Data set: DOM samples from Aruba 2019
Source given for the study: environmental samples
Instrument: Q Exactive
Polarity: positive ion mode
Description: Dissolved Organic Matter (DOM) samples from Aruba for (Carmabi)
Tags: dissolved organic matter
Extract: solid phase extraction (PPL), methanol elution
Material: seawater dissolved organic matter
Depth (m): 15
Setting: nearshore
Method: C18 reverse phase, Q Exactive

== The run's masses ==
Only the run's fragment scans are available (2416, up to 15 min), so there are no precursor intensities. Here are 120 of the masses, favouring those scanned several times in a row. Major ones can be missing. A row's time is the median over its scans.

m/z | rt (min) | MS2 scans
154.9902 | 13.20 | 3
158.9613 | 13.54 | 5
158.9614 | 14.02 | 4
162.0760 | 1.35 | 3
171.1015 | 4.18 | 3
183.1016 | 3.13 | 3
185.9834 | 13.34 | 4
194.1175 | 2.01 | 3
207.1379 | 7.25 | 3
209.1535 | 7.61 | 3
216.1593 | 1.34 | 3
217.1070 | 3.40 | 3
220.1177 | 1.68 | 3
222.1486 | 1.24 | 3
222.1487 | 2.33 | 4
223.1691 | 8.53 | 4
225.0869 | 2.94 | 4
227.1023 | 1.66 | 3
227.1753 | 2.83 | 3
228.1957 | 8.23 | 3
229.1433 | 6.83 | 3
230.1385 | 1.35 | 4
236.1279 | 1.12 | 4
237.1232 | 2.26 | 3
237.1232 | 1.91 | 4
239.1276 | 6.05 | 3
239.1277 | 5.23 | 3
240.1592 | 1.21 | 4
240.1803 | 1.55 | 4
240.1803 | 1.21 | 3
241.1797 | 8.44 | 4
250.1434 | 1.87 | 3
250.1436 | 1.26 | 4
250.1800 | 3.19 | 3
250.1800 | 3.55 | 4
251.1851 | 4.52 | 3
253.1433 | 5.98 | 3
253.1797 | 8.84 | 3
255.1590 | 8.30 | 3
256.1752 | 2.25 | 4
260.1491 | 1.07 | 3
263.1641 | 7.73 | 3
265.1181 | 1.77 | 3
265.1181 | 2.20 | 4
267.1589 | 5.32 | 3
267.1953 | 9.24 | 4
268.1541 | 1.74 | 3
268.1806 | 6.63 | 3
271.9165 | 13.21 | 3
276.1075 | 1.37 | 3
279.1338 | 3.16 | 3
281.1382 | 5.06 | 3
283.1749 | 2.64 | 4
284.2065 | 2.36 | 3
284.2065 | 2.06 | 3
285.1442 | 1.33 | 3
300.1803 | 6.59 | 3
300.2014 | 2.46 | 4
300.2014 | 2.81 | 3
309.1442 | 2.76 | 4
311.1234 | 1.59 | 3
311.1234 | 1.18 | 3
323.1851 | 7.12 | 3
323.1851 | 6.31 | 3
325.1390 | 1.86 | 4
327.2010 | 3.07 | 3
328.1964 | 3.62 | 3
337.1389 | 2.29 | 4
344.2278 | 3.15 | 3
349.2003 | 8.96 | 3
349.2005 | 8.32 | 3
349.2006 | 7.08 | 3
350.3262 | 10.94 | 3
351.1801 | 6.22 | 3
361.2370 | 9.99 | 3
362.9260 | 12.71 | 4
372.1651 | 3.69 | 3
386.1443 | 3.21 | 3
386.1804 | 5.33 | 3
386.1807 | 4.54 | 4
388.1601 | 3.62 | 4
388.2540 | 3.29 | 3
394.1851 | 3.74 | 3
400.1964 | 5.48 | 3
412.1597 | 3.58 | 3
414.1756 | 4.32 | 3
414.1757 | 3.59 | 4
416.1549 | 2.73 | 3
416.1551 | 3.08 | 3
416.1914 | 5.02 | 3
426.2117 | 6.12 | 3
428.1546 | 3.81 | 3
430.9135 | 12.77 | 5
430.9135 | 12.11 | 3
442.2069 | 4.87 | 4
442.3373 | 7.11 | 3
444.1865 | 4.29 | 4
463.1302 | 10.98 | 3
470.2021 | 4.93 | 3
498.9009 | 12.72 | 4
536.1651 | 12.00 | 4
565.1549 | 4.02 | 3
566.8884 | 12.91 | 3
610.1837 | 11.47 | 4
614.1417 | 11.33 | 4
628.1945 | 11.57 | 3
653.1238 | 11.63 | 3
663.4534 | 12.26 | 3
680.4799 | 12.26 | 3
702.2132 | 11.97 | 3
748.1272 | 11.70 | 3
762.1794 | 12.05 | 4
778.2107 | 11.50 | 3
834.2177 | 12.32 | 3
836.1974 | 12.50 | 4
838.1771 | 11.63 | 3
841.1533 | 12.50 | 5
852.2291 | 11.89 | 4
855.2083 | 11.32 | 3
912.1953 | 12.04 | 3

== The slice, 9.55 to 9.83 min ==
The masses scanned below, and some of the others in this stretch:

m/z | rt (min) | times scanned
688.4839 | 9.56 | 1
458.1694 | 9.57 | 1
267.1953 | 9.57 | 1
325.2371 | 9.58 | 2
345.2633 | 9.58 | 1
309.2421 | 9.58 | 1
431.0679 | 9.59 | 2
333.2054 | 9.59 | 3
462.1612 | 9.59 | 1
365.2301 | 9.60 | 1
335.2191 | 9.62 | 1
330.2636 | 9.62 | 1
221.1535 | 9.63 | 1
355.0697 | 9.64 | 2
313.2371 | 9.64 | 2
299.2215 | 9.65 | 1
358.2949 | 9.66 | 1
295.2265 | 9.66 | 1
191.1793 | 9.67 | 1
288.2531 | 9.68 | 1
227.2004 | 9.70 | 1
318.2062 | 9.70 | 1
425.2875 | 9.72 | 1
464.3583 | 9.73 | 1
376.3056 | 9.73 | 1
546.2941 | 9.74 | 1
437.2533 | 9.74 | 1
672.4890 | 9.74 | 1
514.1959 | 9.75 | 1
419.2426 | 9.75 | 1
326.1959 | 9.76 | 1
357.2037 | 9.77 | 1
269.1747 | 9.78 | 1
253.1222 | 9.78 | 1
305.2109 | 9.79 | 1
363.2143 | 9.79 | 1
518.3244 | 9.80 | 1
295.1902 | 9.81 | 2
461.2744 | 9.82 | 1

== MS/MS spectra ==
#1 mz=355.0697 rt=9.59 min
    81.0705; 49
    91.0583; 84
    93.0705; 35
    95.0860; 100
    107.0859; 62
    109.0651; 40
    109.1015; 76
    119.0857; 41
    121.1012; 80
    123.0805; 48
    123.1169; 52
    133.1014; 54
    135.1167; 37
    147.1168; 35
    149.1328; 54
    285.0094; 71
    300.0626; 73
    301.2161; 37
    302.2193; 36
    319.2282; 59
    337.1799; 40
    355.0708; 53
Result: Small ions: 149.1328 C11H17+, 147.1168 C11H15+, 135.1167 C10H15+, 133.1014 C10H13+, 123.1169 C9H15+, 123.0805 C8H11O+, 121.1012 C9H13+, 119.0857 C9H11+, 109.1015 C8H13+, 109.0651 C7H9O+, 107.0859 C8H11+, 95.0860 C7H11+, 93.0705 C7H9+, 81.0705 C6H9+. Formula: undetermined. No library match.

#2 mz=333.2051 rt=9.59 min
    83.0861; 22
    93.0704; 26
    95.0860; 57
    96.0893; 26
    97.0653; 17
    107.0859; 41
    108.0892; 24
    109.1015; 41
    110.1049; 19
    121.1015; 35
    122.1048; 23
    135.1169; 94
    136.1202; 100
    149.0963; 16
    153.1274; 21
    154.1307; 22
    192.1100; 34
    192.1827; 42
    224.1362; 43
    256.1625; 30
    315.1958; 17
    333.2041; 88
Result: Neutral losses: H2O to 315.1958. Small ions: 153.1274 C10H17O+, 149.0963 C10H13O+, 135.1169 C10H15+, 121.1015 C9H13+, 109.1015 C8H13+, 107.0859 C8H11+, 97.0653 C6H9O+, 95.0860 C7H11+, 93.0704 C7H9+, 83.0861 C6H11+. Formula: undetermined. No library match.

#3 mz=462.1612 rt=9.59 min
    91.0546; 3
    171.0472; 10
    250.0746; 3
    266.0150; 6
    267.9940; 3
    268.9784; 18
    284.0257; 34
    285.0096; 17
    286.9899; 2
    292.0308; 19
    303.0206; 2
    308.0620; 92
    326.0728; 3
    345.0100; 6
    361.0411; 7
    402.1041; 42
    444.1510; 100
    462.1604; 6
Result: Neutral losses: H2O to 444.1510. Candidate ion formulas, none certain: C19H28NO12+, score 0.89. Assuming C19H28NO12+: assigned product ions: 444.1510 C19H26NO11+, 402.1041 C16H20NO11+, 361.0411 C13H13O12+, 308.0620 C10H14NO10+, 292.0308 C9H10NO10+, 285.0096 C7H9O12+, 284.0257 C7H10NO11+, 266.0150 C7H8NO10+. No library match.

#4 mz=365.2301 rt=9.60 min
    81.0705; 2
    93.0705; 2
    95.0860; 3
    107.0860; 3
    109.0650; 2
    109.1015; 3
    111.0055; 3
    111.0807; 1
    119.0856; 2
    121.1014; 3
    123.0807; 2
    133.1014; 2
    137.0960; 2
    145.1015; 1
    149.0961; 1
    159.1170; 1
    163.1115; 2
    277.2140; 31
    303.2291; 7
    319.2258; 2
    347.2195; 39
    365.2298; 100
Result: Tentative composition C19H34NaO5+.
Candidates for C19H34O5 [M+Na]+, with the chance of each:
- CCC1OC(=O)CC(O)C(C)C(O)C(C)CCC(=O)C(C)CC1C 0.18
- CC1CCCC(O)CCCOC(=O)CC(O)C(C)(C)C(=O)C(C)C1 0.08
- CC1CCCOC(=O)CC(O)C(C)C(=O)C(C)C(O)C(C)CCC1 0.03
- not listed 0.71
Peaks:
- 365.2298 C19H34NaO5+ (precursor)
- 347.2195 C19H32NaO4+ (loss of H2O)
- 319.2258 C18H32NaO3+ (loss of CH2O2)
- 303.2291 C18H32NaO2+ (loss of CH2O3)
- 277.2140 C16H30NaO2+ (loss of C3H4O3)
- 163.1115 C11H15O+
- 137.0960 C9H13O+
- 133.1014 C10H13+
- 123.0807 C8H11O+
- 121.1014 C9H13+
- 119.0856 C9H11+
- 111.0055 C3H4NaO3+
- 109.1015 C8H13+
- 107.0860 C8H11+
- 95.0860 C7H11+
- 93.0705 C7H9+
- 81.0705 C6H9+

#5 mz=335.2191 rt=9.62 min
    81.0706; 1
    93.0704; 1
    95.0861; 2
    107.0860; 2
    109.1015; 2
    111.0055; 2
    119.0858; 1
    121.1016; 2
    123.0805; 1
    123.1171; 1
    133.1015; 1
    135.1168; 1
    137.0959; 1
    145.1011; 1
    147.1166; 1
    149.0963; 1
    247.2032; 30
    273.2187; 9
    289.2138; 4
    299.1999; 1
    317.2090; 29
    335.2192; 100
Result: Ion C18H32NaO4+, likely [M+Na]+ of C18H32O4; structure open.
Peaks:
- 335.2192 C18H32NaO4+ (precursor)
- 317.2090 C18H30NaO3+ (loss of H2O)
- 289.2138 C17H30NaO2+ (loss of CH2O2)
- 273.2187 C17H30NaO+ (loss of CH2O3)
- 247.2032 C15H28NaO+ (loss of C3H4O3)
- 145.1011 C11H13+
- 133.1015 C10H13+
- 123.0805 C8H11O+
- 121.1016 C9H13+
- 119.0858 C9H11+
- 111.0055 C3H4NaO3+
- 109.1015 C8H13+
- 107.0860 C8H11+
- 95.0861 C7H11+
- 81.0706 C6H9+

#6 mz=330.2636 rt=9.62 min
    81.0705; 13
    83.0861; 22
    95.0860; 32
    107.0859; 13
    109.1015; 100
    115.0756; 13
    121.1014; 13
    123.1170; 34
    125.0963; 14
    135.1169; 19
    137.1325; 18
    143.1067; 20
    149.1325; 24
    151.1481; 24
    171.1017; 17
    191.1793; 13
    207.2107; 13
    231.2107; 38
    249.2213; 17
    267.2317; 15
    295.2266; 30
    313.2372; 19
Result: Comes out with scan 5, and together they fit one molecule, C18H32O4, as [M+Na]+ there and [M+NH4]+ here. That would make the ion C18H36NO4+.
Peaks:
- 313.2372 C18H33O4+ (loss of NH3)
- 295.2266 C18H31O3+ (loss of H2O + NH3)
- 267.2317 C17H31O2+ (loss of CH5NO2)
- 249.2213 C17H29O+
- 231.2107 C17H27+
- 207.2107 C15H27+
- 151.1481 C11H19+
- 149.1325 C11H17+
- 137.1325 C10H17+
- 135.1169 C10H15+
- 123.1170 C9H15+
- 121.1014 C9H13+
- 109.1015 C8H13+
- 107.0859 C8H11+
- 95.0860 C7H11+
- 83.0861 C6H11+
- 81.0705 C6H9+

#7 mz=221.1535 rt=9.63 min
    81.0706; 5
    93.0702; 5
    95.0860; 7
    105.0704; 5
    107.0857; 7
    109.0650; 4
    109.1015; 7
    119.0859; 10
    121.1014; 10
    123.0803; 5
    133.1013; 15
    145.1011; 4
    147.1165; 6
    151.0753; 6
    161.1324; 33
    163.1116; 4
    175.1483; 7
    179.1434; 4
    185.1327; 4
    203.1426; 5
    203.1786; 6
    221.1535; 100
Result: The ion is C14H21O2+.
Peaks:
- 221.1535 C14H21O2+ (precursor)
- 203.1426 C14H19O+ (loss of H2O)
- 185.1327 C14H17+ (loss of 2 H2O)
- 179.1434 C12H19O+ (loss of C2H2O)
- 175.1483 C13H19+ (loss of CH2O2)
- 163.1116 C11H15O+ (loss of C3H6O)
- 161.1324 C12H17+ (loss of C2H4O2)
- 151.0753 C9H11O2+ (loss of C5H10)
- 147.1165 C11H15+ (loss of C3H6O2)
- 145.1011 C11H13+ (loss of C3H8O2)
- 133.1013 C10H13+ (loss of C4H8O2)
- 123.0803 C8H11O+ (loss of C6H10O)
- 121.1014 C9H13+
- 119.0859 C9H11+
- 109.1015 C8H13+
- 109.0650 C7H9O+
- 107.0857 C8H11+
- 105.0704 C8H9+
- 95.0860 C7H11+
- 93.0702 C7H9+
- 81.0706 C6H9+

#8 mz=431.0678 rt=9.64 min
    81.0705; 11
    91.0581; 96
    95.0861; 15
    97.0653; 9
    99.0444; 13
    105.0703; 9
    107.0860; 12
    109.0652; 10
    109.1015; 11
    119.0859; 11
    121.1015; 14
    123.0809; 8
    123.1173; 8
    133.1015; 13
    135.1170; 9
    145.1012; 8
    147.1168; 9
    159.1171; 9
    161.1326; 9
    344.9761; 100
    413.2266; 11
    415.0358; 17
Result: Small ions: 161.1326 C12H17+, 159.1171 C12H15+, 147.1168 C11H15+, 145.1012 C11H13+, 135.1170 C10H15+, 133.1015 C10H13+, 123.1173 C9H15+, 123.0809 C8H11O+, 121.1015 C9H13+, 119.0859 C9H11+, 109.1015 C8H13+, 109.0652 C7H9O+, 107.0860 C8H11+, 105.0703 C8H9+, 99.0444 C5H7O2+, 97.0653 C6H9O+, 95.0861 C7H11+, 81.0705 C6H9+. Formula: undetermined. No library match.

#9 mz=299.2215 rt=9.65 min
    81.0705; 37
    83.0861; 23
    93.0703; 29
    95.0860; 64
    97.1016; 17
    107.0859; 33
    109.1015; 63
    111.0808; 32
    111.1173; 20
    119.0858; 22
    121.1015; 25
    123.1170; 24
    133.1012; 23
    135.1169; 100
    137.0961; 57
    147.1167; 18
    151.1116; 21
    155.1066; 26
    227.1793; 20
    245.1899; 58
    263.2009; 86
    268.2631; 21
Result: The ion is C17H31O4+.
Peaks:
- 263.2009 C17H27O2+ (loss of 2 H2O)
- 245.1899 C17H25O+ (loss of 3 H2O)
- 227.1793 C17H23+
- 155.1066 C9H15O2+
- 151.1116 C10H15O+
- 147.1167 C11H15+
- 137.0961 C9H13O+
- 135.1169 C10H15+
- 133.1012 C10H13+
- 123.1170 C9H15+
- 121.1015 C9H13+
- 119.0858 C9H11+
- 111.1173 C8H15+
- 111.0808 C7H11O+
- 109.1015 C8H13+
- 107.0859 C8H11+
- 97.1016 C7H13+
- 95.0860 C7H11+
- 93.0703 C7H9+
- 83.0861 C6H11+
- 81.0705 C6H9+

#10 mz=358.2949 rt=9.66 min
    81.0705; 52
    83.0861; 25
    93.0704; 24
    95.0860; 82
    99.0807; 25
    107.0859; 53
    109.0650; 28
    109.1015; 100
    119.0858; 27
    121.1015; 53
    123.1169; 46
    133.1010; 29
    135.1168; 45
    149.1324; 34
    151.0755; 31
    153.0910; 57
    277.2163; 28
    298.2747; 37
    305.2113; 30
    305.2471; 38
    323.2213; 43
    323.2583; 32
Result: The ion is C20H40NO4+.
Peaks:
- 323.2583 C20H35O3+ (loss of H2O + NH3)
- 305.2471 C20H33O2+ (loss of 2 H2O + NH3)
- 298.2747 C18H36NO2+ (loss of C2H4O2)
- 277.2163 C18H29O2+
- 153.0910 C9H13O2+
- 151.0755 C9H11O2+
- 149.1324 C11H17+
- 135.1168 C10H15+
- 133.1010 C10H13+
- 123.1169 C9H15+
- 121.1015 C9H13+
- 119.0858 C9H11+
- 109.1015 C8H13+
- 109.0650 C7H9O+
- 107.0859 C8H11+
- 99.0807 C6H11O+
- 95.0860 C7H11+
- 93.0704 C7H9+
- 83.0861 C6H11+
- 81.0705 C6H9+

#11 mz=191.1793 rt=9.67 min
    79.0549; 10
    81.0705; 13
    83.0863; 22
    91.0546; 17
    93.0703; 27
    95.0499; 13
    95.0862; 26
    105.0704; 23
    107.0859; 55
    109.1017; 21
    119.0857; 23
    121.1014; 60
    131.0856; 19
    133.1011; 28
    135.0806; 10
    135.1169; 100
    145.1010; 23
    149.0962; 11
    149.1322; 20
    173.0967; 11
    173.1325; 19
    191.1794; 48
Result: The ion is C14H23+.
Peaks:
- 191.1794 C14H23+ (precursor)
- 149.1322 C11H17+ (loss of C3H6)
- 135.1169 C10H15+ (loss of C4H8)
- 133.1011 C10H13+ (loss of C4H10)
- 121.1014 C9H13+ (loss of C5H10)
- 119.0857 C9H11+ (loss of C5H12)
- 109.1017 C8H13+ (loss of C6H10)
- 107.0859 C8H11+ (loss of C6H12)
- 105.0704 C8H9+ (loss of C6H14)
- 95.0862 C7H11+ (loss of C7H12)
- 93.0703 C7H9+ (loss of C7H14)
- 91.0546 C7H7+
- 83.0863 C6H11+
- 81.0705 C6H9+
- 79.0549 C6H7+

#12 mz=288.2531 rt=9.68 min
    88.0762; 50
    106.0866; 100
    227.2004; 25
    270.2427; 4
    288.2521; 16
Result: Lauryl diethanolamide, CCCCCCCCCCCC(=O)N(CCO)CCO or a close isomer (C16H33NO3, [M+H]+). Class: Fatty Acyls.
Peaks:
- 288.2521 C16H34NO3+ (precursor)
- 227.2004 C14H27O2+ (loss of C2H7NO)
- 106.0866 C4H12NO2+
- 88.0762 C4H10NO+

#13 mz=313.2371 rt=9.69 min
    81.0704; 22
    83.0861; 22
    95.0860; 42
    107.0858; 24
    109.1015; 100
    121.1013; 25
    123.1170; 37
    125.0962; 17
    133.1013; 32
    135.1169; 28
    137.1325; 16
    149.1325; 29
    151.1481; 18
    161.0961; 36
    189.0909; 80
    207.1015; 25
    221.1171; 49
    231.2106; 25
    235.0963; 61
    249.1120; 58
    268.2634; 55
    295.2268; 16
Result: Appears at about the same time as scan 5, and the two masses fit one molecule, C18H32O4, as [M+Na]+ there and [M+H]+ here. So this ion is probably C18H33O4+.
Peaks:
- 295.2268 C18H31O3+ (loss of H2O)
- 231.2106 C17H27+
- 161.0961 C11H13O+
- 151.1481 C11H19+
- 149.1325 C11H17+
- 137.1325 C10H17+
- 135.1169 C10H15+
- 133.1013 C10H13+
- 125.0962 C8H13O+
- 123.1170 C9H15+
- 121.1013 C9H13+
- 109.1015 C8H13+
- 107.0858 C8H11+
- 95.0860 C7H11+
- 83.0861 C6H11+
- 81.0704 C6H9+

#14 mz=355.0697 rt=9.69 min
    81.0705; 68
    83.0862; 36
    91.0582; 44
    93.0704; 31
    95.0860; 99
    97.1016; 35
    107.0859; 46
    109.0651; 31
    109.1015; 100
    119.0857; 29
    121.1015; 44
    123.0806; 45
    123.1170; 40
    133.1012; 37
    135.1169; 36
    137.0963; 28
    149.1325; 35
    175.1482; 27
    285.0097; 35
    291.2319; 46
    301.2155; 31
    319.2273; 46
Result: Small ions: 149.1325 C11H17+, 137.0963 C9H13O+, 135.1169 C10H15+, 133.1012 C10H13+, 123.1170 C9H15+, 123.0806 C8H11O+, 121.1015 C9H13+, 119.0857 C9H11+, 109.1015 C8H13+, 109.0651 C7H9O+, 107.0859 C8H11+, 97.1016 C7H13+, 95.0860 C7H11+, 93.0704 C7H9+, 81.0705 C6H9+. Formula: undetermined. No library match.

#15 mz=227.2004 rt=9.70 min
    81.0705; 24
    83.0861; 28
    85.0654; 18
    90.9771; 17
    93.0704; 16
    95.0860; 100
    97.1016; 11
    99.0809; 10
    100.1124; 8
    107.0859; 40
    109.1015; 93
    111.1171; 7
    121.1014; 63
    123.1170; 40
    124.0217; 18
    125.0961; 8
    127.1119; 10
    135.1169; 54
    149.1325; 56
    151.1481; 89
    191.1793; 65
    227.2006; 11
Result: The ion is C14H27O2+.
Peaks:
- 227.2006 C14H27O2+ (precursor)
- 191.1793 C14H23+ (loss of 2 H2O)
- 151.1481 C11H19+ (loss of C3H8O2)
- 149.1325 C11H17+
- 127.1119 C8H15O+
- 125.0961 C8H13O+
- 123.1170 C9H15+
- 121.1014 C9H13+
- 111.1171 C8H15+
- 109.1015 C8H13+
- 107.0859 C8H11+
- 99.0809 C6H11O+
- 97.1016 C7H13+
- 95.0860 C7H11+
- 93.0704 C7H9+
- 85.0654 C5H9O+
- 83.0861 C6H11+
- 81.0705 C6H9+

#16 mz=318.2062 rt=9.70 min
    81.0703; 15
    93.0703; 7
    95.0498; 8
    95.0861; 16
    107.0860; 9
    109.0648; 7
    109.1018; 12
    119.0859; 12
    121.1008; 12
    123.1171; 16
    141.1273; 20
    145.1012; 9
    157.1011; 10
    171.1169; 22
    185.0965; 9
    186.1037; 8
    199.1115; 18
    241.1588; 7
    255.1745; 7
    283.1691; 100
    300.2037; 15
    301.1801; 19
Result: The ion is C19H28NO3+.
Peaks:
- 301.1801 C19H25O3+ (loss of NH3)
- 283.1691 C19H23O2+ (loss of H2O + NH3)
- 255.1745 C18H23O+ (loss of CH5NO2)
- 241.1588 C17H21O+ (loss of C2H7NO2)
- 199.1115 C14H15O+
- 185.0965 C13H13O+
- 171.1169 C13H15+
- 157.1011 C12H13+
- 145.1012 C11H13+
- 141.1273 C9H17O+
- 123.1171 C9H15+
- 121.1008 C9H13+
- 119.0859 C9H11+
- 109.1018 C8H13+
- 109.0648 C7H9O+
- 107.0860 C8H11+
- 95.0861 C7H11+
- 95.0498 C6H7O+
- 93.0703 C7H9+
- 81.0703 C6H9+

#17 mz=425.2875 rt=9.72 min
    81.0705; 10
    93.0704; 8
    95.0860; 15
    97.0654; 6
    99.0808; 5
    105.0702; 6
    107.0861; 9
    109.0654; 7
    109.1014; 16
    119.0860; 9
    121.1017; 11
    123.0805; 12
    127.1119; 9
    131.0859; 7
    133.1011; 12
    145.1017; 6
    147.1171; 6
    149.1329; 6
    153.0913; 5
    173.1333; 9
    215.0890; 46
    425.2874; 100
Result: Ion C22H42NaO6+, likely [M+Na]+ of C22H42O6; structure open. This ion alone may not settle the call.
Peaks:
- 425.2874 C22H42NaO6+ (precursor)
- 215.0890 C8H16NaO5+
- 173.1333 C13H17+
- 153.0913 C9H13O2+
- 149.1329 C11H17+
- 147.1171 C11H15+
- 145.1017 C11H13+
- 133.1011 C10H13+
- 131.0859 C10H11+
- 127.1119 C8H15O+
- 123.0805 C8H11O+
- 121.1017 C9H13+
- 119.0860 C9H11+
- 109.1014 C8H13+
- 109.0654 C7H9O+
- 107.0861 C8H11+
- 105.0702 C8H9+
- 99.0808 C6H11O+
- 97.0654 C6H9O+
- 95.0860 C7H11+
- 93.0704 C7H9+
- 81.0705 C6H9+

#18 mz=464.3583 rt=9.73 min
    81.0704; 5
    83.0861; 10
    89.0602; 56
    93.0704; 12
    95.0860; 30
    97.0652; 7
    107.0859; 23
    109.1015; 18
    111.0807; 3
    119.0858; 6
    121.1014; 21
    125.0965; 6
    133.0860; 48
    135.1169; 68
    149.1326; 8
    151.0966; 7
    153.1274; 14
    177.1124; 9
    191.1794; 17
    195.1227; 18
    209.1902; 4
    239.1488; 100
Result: Ion C24H50NO7+, likely [M+NH4]+ of C24H46O7; structure open. A better scan would help confirm this.
Peaks:
- 239.1488 C10H23O6+
- 195.1227 C8H19O5+
- 191.1794 C14H23+
- 153.1274 C10H17O+
- 151.0966 C6H15O4+
- 149.1326 C11H17+
- 135.1169 C10H15+
- 125.0965 C8H13O+
- 121.1014 C9H13+
- 119.0858 C9H11+
- 109.1015 C8H13+
- 107.0859 C8H11+
- 97.0652 C6H9O+
- 95.0860 C7H11+
- 93.0704 C7H9+
- 83.0861 C6H11+
- 81.0704 C6H9+

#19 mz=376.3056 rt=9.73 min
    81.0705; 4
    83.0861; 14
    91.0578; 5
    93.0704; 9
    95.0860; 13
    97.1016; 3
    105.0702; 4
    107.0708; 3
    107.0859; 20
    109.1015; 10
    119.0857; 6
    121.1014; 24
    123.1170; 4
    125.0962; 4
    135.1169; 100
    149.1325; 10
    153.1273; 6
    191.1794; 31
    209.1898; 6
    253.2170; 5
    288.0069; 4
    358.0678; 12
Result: Ion C20H42NO5+, likely [M+NH4]+ of C20H38O5; structure open.
Peaks:
- 191.1794 C14H23+
- 153.1273 C10H17O+
- 149.1325 C11H17+
- 135.1169 C10H15+
- 125.0962 C8H13O+
- 121.1014 C9H13+
- 119.0857 C9H11+
- 109.1015 C8H13+
- 107.0859 C8H11+
- 95.0860 C7H11+
- 93.0704 C7H9+
- 83.0861 C6H11+
- 81.0705 C6H9+

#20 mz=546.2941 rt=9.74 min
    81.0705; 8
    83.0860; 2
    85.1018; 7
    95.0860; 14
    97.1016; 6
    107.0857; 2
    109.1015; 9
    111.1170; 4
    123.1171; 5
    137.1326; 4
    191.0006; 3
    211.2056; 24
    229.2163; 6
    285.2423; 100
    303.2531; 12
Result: A weak lead: SQMG 14:0, C23H44O11S, [M+NH4]+.
Peaks:
- 303.2531 C17H35O4+
- 285.2423 C17H33O3+
- 229.2163 C14H29O2+
- 211.2056 C14H27O+
- 137.1326 C10H17+
- 123.1171 C9H15+
- 109.1015 C8H13+
- 97.1016 C7H13+
- 95.0860 C7H11+
- 85.1018 C6H13+
- 81.0705 C6H9+

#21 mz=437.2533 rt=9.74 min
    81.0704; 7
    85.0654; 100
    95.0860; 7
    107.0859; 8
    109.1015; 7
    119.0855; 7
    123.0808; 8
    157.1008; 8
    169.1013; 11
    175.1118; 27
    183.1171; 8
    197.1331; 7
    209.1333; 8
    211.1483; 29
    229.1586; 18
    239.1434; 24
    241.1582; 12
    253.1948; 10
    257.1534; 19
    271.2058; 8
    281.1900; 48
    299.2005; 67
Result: Ion C24H37O7+, likely [M+H]+ of C24H36O7; structure open.
Peaks:
- 299.2005 C20H27O2+
- 271.2058 C19H27O+
- 257.1534 C17H21O2+
- 253.1948 C19H25+
- 241.1582 C17H21O+
- 239.1434 C17H19O+
- 229.1586 C16H21O+
- 211.1483 C16H19+
- 209.1333 C16H17+
- 197.1331 C15H17+
- 183.1171 C14H15+
- 175.1118 C12H15O+
- 169.1013 C13H13+
- 157.1008 C12H13+
- 123.0808 C8H11O+
- 119.0855 C9H11+
- 109.1015 C8H13+
- 107.0859 C8H11+
- 95.0860 C7H11+
- 85.0654 C5H9O+
- 81.0704 C6H9+

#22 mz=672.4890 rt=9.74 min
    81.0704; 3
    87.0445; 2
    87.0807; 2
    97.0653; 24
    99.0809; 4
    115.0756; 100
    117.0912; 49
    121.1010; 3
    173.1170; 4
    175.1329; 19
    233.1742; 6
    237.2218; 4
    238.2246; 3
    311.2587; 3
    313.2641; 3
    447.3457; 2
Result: Ion C33H70NO12+, likely [M+NH4]+ of C33H66O12; structure open.
Candidates for C33H66O12 [M+NH4]+, with the chance of each:
- CC(O)COC(C)COC(C)COC(C)COC(C)COC(C)COC(C)COC(C)COC(C)COC(C)COCC1CO1 (in silico) 0.13
- not listed 0.87
Peaks:
- 233.1742 C12H25O4+
- 175.1329 C9H19O3+
- 117.0912 C6H13O2+
- 115.0756 C6H11O2+
- 97.0653 C6H9O+

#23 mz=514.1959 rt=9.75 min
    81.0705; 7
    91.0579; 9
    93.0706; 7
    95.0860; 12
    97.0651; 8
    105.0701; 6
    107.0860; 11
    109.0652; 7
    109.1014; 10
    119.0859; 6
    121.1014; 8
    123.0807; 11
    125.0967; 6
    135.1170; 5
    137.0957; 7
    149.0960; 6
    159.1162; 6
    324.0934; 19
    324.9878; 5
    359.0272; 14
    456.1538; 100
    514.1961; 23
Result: Small ions: 149.0960 C10H13O+, 135.1170 C10H15+, 125.0967 C8H13O+, 123.0807 C8H11O+, 121.1014 C9H13+, 119.0859 C9H11+, 109.1014 C8H13+, 109.0652 C7H9O+, 107.0860 C8H11+, 105.0701 C8H9+, 97.0651 C6H9O+, 95.0860 C7H11+, 81.0705 C6H9+. Formula: undetermined. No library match.

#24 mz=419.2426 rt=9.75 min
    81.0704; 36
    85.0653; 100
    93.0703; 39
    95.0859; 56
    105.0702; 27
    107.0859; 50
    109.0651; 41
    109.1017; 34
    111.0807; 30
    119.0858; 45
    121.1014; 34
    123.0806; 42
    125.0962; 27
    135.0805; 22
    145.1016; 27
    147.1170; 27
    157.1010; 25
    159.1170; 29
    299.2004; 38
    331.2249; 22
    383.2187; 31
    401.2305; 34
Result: The ion is C24H35O6+.
Peaks:
- 299.2004 C20H27O2+
- 159.1170 C12H15+
- 157.1010 C12H13+
- 147.1170 C11H15+
- 145.1016 C11H13+
- 135.0805 C9H11O+
- 125.0962 C8H13O+
- 123.0806 C8H11O+
- 121.1014 C9H13+
- 119.0858 C9H11+
- 111.0807 C7H11O+
- 109.1017 C8H13+
- 109.0651 C7H9O+
- 107.0859 C8H11+
- 105.0702 C8H9+
- 95.0859 C7H11+
- 93.0703 C7H9+
- 85.0653 C5H9O+
- 81.0704 C6H9+

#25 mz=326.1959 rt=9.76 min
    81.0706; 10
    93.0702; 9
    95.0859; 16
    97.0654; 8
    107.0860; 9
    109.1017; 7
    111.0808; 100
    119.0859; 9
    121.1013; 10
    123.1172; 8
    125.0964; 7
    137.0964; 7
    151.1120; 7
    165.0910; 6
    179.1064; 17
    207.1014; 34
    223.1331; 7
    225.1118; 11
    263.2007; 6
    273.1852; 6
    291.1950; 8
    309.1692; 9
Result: Ion C17H28NO5+, likely [M+NH4]+ of C17H24O5; structure open.
Peaks:
- 225.1118 C12H17O4+
- 223.1331 C13H19O3+
- 207.1014 C12H15O3+
- 179.1064 C11H15O2+
- 165.0910 C10H13O2+
- 151.1120 C10H15O+
- 137.0964 C9H13O+
- 125.0964 C8H13O+
- 123.1172 C9H15+
- 121.1013 C9H13+
- 119.0859 C9H11+
- 111.0808 C7H11O+
- 109.1017 C8H13+
- 107.0860 C8H11+
- 97.0654 C6H9O+
- 95.0859 C7H11+
- 93.0702 C7H9+
- 81.0706 C6H9+

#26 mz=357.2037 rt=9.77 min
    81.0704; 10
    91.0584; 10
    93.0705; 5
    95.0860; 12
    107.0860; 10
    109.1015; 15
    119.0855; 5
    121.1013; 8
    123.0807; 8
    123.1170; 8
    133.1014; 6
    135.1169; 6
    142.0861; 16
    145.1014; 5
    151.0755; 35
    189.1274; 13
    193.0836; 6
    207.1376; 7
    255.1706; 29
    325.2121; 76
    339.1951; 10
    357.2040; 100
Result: The ion is C20H30NaO4+. This ion alone may not settle the call.

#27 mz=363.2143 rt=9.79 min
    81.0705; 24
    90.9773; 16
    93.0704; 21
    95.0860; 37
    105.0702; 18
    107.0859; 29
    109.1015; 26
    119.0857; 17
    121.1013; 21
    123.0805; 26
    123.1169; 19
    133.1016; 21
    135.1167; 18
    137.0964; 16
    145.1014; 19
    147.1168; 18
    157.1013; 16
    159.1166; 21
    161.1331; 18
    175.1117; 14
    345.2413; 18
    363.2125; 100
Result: Small ions: 161.1331 C12H17+, 157.1013 C12H13+, 147.1168 C11H15+, 145.1014 C11H13+, 137.0964 C9H13O+, 135.1167 C10H15+, 133.1016 C10H13+, 123.1169 C9H15+, 123.0805 C8H11O+, 121.1013 C9H13+, 119.0857 C9H11+, 109.1015 C8H13+, 107.0859 C8H11+, 105.0702 C8H9+, 95.0860 C7H11+, 93.0704 C7H9+, 81.0705 C6H9+. Candidate ion formulas, none certain: C19H32NaO5+, score 0.26. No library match.

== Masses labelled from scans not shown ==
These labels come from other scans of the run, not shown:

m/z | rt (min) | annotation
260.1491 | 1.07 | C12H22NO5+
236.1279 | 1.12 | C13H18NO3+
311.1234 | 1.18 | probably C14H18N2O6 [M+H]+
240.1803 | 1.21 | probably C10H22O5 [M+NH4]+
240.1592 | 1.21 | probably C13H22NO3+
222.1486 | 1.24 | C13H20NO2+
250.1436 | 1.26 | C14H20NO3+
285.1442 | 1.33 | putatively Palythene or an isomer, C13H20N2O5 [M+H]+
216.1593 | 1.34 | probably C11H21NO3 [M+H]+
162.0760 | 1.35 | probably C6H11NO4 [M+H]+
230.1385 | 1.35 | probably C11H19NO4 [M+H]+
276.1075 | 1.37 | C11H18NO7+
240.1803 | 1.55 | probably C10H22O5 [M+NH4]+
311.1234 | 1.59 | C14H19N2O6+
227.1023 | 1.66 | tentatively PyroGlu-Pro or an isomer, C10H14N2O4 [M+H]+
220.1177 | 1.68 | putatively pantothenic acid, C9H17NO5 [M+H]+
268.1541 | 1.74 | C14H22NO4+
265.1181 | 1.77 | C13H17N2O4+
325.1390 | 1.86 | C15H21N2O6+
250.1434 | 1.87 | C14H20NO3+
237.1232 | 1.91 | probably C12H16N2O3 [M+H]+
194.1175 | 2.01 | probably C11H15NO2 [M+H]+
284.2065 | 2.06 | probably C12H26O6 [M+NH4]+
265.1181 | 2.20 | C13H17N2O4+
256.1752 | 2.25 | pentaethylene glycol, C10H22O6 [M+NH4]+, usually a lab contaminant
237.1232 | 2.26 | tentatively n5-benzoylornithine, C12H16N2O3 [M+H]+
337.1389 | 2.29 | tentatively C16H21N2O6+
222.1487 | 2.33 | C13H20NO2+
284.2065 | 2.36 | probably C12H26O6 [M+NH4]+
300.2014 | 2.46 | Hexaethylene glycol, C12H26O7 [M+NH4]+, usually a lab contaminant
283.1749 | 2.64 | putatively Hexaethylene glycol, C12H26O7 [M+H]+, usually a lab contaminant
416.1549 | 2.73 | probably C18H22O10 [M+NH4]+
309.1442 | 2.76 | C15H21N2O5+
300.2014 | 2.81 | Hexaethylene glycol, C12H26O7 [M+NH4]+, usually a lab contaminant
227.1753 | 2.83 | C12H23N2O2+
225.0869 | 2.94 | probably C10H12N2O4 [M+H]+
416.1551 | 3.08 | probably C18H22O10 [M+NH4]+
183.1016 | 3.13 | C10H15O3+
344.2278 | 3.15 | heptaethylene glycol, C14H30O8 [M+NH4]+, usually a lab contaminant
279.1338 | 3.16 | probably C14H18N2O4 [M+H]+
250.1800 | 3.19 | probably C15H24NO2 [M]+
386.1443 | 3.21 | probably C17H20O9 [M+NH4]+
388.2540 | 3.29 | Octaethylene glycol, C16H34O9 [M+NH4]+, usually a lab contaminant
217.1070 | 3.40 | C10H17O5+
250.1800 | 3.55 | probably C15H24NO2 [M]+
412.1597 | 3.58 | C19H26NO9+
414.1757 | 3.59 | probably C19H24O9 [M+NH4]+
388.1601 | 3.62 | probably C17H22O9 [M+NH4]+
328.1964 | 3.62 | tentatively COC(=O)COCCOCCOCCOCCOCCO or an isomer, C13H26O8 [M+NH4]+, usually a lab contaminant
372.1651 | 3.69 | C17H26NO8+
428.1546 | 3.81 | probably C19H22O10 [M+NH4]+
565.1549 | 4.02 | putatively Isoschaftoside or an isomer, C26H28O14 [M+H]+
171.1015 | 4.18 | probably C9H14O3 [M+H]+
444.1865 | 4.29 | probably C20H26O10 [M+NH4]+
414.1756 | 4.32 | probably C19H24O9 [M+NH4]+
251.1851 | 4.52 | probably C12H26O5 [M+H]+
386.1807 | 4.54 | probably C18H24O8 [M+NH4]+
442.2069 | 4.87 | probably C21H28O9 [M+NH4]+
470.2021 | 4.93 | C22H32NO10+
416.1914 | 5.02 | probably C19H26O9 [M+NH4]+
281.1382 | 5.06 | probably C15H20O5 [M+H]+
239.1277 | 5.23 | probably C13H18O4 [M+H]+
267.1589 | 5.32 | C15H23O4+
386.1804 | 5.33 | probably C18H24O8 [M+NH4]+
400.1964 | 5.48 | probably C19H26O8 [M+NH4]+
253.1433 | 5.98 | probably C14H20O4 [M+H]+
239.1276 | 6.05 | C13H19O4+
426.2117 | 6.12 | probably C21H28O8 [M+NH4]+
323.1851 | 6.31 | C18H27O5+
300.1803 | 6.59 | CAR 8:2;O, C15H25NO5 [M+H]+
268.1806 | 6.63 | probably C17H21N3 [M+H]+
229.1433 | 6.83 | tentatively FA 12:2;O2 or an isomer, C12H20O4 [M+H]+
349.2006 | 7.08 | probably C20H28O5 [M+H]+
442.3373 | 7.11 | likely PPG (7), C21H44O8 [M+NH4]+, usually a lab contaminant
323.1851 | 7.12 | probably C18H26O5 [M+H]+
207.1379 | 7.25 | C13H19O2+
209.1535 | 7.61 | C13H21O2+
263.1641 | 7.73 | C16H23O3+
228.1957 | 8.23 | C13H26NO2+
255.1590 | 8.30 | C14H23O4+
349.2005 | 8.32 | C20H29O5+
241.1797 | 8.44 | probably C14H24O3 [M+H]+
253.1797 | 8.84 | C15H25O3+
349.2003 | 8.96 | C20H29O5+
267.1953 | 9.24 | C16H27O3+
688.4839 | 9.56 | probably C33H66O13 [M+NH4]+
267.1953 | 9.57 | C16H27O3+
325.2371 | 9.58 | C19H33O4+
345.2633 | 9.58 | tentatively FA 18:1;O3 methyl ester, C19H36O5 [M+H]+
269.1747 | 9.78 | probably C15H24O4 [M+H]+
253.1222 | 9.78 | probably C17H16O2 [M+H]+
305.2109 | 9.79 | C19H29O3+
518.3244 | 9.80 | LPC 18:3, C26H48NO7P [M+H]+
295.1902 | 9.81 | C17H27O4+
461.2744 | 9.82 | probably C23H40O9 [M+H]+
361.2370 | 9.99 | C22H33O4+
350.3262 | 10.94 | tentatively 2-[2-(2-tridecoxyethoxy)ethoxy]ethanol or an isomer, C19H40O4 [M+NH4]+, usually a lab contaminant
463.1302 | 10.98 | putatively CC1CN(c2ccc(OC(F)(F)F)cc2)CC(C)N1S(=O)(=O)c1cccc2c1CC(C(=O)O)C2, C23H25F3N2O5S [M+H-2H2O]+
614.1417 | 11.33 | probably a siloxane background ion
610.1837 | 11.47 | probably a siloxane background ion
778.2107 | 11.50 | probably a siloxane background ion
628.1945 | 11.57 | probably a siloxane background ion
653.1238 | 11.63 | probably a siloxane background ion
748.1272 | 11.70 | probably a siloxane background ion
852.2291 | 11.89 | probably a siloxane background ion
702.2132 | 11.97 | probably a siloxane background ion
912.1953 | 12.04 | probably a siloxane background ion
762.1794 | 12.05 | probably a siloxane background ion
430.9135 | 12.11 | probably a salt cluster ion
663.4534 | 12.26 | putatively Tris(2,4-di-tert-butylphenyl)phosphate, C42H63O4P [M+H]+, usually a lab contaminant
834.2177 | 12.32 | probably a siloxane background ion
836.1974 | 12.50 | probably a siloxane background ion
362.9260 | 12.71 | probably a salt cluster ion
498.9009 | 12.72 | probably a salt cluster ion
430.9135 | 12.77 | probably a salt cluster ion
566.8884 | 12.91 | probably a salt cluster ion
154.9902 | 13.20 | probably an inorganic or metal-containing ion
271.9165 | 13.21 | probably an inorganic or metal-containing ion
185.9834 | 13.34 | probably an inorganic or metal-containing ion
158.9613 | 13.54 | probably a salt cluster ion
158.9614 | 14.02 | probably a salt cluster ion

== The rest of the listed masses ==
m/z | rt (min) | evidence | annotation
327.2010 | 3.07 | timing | probably [M+H]+ of the molecule that gives 344.2278 (heptaethylene glycol), usually a lab contaminant
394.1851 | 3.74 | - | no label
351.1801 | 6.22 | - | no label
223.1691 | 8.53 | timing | probably [M+H-H2O]+ of the molecule that gives 241.1797 (C14H24O3)
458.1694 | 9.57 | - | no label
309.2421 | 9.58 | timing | probably [M+H-2H2O]+ of the molecule that gives 345.2633 (tentatively FA 18:1;O3 methyl ester)
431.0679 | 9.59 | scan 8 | no label
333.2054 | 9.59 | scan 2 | no label
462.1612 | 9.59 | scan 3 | no label
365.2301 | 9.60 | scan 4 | tentatively C19H34NaO5+
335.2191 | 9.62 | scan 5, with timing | probably [M+Na]+ of the molecule that gives 313.2371 (C18H32O4)
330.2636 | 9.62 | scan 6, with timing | probably [M+NH4]+ of the molecule that gives 313.2371 (C18H32O4)
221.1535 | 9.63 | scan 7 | C14H21O2+
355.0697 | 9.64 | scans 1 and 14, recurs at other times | no label (perhaps background, or a peak's tail)
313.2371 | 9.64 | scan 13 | probably C18H32O4 [M+H]+
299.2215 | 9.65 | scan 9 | C17H31O4+
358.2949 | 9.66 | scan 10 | C20H40NO4+
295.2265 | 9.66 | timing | probably [M+H-H2O]+ of the molecule that gives 313.2371 (C18H32O4)
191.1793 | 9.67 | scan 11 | C14H23+
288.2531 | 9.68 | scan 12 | Lauryl diethanolamide or an isomer, C16H33NO3 [M+H]+, usually a lab contaminant
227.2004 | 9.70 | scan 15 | C14H27O2+
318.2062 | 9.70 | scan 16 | C19H28NO3+
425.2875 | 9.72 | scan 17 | probably C22H42O6 [M+Na]+
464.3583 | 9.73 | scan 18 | probably C24H46O7 [M+NH4]+
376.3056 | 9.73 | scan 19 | probably C20H38O5 [M+NH4]+
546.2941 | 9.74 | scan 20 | tentatively SQMG 14:0, C23H44O11S [M+NH4]+
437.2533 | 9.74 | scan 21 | probably C24H36O7 [M+H]+
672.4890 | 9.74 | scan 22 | probably C33H66O12 [M+NH4]+
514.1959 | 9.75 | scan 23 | no label
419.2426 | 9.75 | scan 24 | C24H35O6+
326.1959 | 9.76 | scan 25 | probably C17H24O5 [M+NH4]+
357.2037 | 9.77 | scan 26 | probably C20H30NaO4+
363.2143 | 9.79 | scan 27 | no label
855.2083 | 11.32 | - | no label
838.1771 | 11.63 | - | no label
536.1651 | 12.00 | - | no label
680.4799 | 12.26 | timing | probably [M+NH4]+ of the molecule that gives 663.4534 (putatively Tris(2,4-di-tert-butylphenyl)phosphate), usually a lab contaminant
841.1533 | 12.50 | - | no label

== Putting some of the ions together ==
- At 3.15 min, 2 masses probably come from one molecule, heptaethylene glycol (C14H30O8), usually a lab contaminant: 344.2278 [M+NH4]+ and 327.2010 [M+H]+.
- At 8.44 min, 2 masses probably come from one molecule, C14H24O3: 241.1797 [M+H]+ and 223.1691 [M+H-H2O]+.
- At 9.58 min, 2 masses probably come from one molecule, tentatively FA 18:1;O3 methyl ester (C19H36O5): 345.2633 [M+H]+ and 309.2421 [M+H-2H2O]+.
- At 9.64 min, 4 masses probably come from one molecule, C18H32O4: 313.2371 [M+H]+, 335.2191 [M+Na]+, 330.2636 [M+NH4]+ and 295.2265 [M+H-H2O]+.
- At 12.26 min, 2 masses probably come from one molecule, putatively Tris(2,4-di-tert-butylphenyl)phosphate (C42H63O4P), usually a lab contaminant: 663.4534 [M+H]+ and 680.4799 [M+NH4]+.